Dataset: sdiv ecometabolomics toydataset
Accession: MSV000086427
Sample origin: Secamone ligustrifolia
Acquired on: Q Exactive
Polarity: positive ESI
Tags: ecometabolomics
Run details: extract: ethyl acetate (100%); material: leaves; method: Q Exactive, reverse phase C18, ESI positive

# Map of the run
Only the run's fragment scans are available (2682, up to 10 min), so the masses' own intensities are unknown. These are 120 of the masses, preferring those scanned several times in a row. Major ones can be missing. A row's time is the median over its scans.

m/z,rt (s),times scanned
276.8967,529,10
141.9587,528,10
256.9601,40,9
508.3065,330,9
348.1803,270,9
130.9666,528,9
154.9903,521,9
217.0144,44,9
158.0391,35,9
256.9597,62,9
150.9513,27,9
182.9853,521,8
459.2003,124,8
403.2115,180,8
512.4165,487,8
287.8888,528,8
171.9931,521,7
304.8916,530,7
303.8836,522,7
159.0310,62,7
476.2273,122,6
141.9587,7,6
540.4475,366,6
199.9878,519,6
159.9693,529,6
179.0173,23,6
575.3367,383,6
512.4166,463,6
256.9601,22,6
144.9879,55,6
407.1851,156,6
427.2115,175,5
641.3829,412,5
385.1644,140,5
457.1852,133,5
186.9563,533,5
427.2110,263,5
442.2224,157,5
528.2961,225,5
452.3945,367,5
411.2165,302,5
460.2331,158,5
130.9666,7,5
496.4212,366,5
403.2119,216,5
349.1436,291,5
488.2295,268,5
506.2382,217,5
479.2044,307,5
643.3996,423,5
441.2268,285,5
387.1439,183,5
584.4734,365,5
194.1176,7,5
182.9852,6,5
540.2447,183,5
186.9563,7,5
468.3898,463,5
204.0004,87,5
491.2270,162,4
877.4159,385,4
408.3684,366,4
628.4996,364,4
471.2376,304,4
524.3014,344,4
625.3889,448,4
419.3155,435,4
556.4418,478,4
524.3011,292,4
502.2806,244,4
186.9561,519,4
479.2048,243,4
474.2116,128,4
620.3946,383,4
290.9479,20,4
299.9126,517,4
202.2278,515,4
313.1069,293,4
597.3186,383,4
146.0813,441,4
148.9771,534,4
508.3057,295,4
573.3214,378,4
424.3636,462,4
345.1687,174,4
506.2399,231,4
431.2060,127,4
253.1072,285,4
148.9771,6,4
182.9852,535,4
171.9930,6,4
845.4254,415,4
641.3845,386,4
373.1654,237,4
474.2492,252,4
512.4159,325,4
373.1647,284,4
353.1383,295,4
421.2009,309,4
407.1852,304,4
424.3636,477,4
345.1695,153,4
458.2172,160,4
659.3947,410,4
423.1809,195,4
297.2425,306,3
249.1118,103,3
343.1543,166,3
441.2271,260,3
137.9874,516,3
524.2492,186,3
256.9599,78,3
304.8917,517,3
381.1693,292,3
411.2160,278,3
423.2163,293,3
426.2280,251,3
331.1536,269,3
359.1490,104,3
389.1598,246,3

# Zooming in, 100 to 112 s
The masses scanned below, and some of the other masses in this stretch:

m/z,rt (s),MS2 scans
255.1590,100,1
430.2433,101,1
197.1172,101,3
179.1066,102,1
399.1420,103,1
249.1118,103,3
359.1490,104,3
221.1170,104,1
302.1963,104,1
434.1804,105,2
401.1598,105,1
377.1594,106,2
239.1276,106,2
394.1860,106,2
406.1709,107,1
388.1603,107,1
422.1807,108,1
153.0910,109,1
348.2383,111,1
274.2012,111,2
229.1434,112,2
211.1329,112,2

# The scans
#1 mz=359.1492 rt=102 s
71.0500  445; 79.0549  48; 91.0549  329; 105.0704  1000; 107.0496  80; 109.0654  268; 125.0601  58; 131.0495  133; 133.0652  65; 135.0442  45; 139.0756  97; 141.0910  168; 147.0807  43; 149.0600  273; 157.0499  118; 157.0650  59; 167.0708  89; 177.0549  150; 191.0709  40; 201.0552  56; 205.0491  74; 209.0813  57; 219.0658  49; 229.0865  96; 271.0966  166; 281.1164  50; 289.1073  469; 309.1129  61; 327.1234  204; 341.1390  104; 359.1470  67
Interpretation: Peaks explained: 289.1073 C16H17O5+, 105.0704 C8H9+. The ion is C20H23O6+.

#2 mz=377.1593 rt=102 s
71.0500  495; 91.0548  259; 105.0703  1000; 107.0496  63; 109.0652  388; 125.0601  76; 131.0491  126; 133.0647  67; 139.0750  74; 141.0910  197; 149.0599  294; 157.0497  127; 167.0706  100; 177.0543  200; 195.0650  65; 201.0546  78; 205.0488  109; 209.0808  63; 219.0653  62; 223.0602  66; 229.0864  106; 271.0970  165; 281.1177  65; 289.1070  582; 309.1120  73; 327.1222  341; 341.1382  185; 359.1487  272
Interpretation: C20H25O7+; most likely C20H24O7 as [M+H]+. No structure assigned.

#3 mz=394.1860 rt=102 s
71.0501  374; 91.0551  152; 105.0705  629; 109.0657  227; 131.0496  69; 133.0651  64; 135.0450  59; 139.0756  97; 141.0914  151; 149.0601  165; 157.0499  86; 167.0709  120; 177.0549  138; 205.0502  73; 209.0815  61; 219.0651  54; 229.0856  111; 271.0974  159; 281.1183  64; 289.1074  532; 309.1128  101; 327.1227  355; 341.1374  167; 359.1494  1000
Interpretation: Comes out with scan 2, and the two masses fit one molecule, C20H24O7, as [M+H]+ there and [M+NH4]+ here. That would make the ion C20H28NO7+.

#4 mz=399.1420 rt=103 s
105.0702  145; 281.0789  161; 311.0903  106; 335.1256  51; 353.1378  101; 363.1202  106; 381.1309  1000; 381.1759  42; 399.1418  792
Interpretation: Appears at about the same time as scan 2, and the two masses fit one molecule, C20H24O7, as [M+H]+ there and [M+Na]+ here. That would make the ion C20H24NaO7+.

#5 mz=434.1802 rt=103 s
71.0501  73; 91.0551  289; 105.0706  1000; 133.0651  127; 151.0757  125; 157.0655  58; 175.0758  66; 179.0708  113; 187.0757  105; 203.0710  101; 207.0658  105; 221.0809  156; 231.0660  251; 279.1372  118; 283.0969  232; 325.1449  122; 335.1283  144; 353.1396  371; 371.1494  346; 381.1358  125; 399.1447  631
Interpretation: Assigned product ions: 399.1447 C22H23O7+, 353.1396 C21H21O5+, 105.0706 C8H9+. C22H28NO8+; most likely C22H24O8 as [M+NH4]+. No structure assigned.

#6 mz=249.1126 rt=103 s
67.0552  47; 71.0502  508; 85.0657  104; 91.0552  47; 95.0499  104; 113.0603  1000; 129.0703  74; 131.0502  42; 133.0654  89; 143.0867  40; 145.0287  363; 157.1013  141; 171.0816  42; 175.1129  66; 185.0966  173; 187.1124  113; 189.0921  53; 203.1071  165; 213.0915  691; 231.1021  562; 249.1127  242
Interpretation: The ion is C14H17O4+.

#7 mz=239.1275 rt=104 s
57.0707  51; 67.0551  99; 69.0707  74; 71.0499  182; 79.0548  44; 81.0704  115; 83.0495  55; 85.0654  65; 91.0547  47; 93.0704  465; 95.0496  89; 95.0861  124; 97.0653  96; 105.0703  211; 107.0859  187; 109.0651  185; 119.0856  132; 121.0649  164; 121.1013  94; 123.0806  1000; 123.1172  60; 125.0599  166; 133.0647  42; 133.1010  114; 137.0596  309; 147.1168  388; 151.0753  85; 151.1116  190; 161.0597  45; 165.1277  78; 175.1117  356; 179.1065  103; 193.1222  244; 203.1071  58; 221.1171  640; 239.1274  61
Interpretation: The ion is C13H19O4+.

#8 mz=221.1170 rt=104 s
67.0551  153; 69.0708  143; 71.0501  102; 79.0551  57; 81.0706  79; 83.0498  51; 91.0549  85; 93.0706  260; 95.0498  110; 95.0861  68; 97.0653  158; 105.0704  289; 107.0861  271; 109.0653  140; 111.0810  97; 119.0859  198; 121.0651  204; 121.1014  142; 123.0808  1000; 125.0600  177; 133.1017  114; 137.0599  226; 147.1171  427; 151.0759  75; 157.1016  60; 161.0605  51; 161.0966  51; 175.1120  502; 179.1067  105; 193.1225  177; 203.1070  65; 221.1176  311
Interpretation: Fragment formulas: 175.1120 C12H15O+, 147.1171 C11H15+, 123.0808 C8H11O+, 107.0861 C8H11+, 105.0704 C8H9+, 93.0706 C7H9+. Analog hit: 1,2-Dihydro-alpha-santonin | CC1=C2C3OC(=O)C(C)C3CCC2(C)CCC1=O | [M+H]+ | delta -28.0313 | -C2H4. Likely C13H16O3, observed as [M+H]+. The scaffold is a hypothesis.

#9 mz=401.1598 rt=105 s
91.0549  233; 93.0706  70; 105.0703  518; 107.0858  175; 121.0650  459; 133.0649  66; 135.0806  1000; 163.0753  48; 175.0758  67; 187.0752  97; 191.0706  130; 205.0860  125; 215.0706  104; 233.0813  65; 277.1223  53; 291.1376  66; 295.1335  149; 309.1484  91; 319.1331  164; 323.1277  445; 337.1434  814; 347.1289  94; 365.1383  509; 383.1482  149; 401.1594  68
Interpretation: C22H25O7+; most likely C22H24O7 as [M+H]+. No structure assigned.

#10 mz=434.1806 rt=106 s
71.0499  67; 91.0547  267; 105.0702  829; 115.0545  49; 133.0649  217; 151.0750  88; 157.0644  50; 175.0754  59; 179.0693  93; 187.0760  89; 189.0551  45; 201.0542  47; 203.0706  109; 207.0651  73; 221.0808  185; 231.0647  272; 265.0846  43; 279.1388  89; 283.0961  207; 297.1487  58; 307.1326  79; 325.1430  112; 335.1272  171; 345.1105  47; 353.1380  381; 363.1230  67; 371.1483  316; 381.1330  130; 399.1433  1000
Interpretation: Small ions: 105.0702 C8H9+, 91.0547 C7H7+, 71.0499 C4H7O+.

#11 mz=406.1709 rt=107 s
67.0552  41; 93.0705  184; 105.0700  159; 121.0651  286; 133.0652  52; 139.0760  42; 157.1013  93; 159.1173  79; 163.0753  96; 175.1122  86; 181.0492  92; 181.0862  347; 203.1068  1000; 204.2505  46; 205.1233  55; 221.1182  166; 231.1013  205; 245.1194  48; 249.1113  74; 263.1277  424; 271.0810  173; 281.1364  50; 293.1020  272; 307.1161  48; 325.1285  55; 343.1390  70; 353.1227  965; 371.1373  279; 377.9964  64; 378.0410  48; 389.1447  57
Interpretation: Assigned product ions: 203.1068 C13H15O2+, 181.0862 C10H13O3+. C17H28NO10+; most likely C17H24O10 as [M+NH4]+. No structure assigned.

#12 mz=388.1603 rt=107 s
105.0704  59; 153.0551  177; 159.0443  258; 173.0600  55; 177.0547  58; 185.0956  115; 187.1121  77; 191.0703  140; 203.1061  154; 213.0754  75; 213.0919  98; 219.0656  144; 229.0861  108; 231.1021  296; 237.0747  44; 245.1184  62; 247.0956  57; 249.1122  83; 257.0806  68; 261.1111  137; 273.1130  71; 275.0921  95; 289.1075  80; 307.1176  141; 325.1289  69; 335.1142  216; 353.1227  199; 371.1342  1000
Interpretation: Precursor loses NH3 to 371.1342. Ion formula probably C17H26NO9+.

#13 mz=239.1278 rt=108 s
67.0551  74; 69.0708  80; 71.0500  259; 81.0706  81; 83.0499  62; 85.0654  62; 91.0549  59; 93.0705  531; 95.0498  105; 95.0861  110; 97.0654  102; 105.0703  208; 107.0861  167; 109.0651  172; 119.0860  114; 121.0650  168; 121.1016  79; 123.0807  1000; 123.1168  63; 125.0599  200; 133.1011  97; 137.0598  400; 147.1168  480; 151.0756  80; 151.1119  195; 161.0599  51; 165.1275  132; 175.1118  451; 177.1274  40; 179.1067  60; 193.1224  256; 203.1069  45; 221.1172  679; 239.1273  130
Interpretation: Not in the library, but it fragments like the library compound (CC(C(=O)O)=C1CCC2(C)CCC(=O)C(C)C2C1=O) offset by -26.0157 = -C2H2. Ion C13H19O4+, neutral C13H18O4. The link is tentative.

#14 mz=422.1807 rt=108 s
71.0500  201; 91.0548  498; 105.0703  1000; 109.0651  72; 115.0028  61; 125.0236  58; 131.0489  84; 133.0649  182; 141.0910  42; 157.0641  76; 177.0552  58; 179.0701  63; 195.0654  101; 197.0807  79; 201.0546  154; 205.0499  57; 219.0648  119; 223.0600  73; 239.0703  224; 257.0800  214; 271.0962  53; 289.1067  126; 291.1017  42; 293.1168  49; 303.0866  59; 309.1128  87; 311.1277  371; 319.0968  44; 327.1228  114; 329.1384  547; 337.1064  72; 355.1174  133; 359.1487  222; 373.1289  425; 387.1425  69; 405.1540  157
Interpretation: Ion formula probably C21H28NO8+.

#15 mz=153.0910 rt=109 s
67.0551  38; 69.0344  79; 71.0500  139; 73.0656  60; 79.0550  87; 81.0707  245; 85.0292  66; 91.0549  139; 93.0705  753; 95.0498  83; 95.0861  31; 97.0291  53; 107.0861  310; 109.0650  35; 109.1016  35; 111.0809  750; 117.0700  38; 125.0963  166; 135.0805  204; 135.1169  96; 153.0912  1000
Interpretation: Assigned ions: 111.0809 C7H11O+, 93.0705 C7H9+. The ion is C9H13O2+.

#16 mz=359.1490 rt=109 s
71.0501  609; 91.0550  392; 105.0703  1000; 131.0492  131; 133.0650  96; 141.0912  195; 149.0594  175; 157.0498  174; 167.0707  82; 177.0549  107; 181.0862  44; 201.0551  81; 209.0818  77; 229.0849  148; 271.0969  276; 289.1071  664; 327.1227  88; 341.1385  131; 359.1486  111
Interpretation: Elutes with scan 2, and the two masses fit one molecule, C20H24O7, as [M+H]+ there and [M+H-H2O]+ here. The ion is then C20H23O6+.

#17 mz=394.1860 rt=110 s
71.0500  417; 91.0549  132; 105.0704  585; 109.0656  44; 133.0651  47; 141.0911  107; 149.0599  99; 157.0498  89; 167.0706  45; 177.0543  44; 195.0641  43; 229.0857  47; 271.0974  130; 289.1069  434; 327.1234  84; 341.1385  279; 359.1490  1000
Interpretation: Comes out with scan 2, and the two masses fit one molecule, C20H24O7, as [M+H]+ there and [M+NH4]+ here. The ion is then C20H28NO7+.

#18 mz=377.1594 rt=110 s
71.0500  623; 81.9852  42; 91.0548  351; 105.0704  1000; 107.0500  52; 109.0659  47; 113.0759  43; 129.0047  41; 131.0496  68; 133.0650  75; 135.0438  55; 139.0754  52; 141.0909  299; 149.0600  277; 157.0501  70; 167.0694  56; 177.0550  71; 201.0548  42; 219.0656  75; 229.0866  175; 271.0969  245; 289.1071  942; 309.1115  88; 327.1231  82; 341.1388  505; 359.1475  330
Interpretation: The ion is C20H25O7+.

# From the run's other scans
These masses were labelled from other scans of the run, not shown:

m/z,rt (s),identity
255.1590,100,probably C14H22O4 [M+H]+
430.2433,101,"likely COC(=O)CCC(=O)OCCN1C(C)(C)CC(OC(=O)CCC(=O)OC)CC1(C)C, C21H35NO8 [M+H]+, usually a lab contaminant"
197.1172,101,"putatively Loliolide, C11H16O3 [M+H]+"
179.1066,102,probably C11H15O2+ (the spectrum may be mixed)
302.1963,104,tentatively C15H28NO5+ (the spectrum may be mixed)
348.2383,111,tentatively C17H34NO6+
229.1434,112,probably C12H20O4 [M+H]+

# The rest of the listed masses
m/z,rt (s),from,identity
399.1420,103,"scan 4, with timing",probably [M+Na]+ of the molecule that gives 377.1594 (C20H24O7)
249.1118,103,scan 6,C14H17O4+
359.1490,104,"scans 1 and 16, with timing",probably [M+H-H2O]+ of the molecule that gives 377.1594 (C20H24O7)
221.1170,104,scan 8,probably C13H16O3 [M+H]+
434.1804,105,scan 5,probably C22H24O8 [M+NH4]+
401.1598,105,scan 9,probably C22H24O7 [M+H]+
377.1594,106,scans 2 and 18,probably C20H24O7 [M+H]+
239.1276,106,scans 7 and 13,C13H19O4+
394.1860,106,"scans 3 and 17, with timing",probably [M+NH4]+ of the molecule that gives 377.1594 (C20H24O7)
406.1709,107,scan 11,probably C17H24O10 [M+NH4]+
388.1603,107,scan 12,tentatively C17H26NO9+
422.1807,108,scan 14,tentatively C21H28NO8+
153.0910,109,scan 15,C9H13O2+
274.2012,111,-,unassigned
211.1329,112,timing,probably [M+H-H2O]+ of the molecule that gives 229.1434 (C12H20O4)

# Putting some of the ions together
- At 106 s, 4 masses probably come from one molecule, C20H24O7: 377.1594 [M+H]+, 399.1420 [M+Na]+, 394.1860 [M+NH4]+ and 359.1490 [M+H-H2O]+.
- At 112 s, 2 masses probably come from one molecule, C12H20O4: 229.1434 [M+H]+ and 211.1329 [M+H-H2O]+.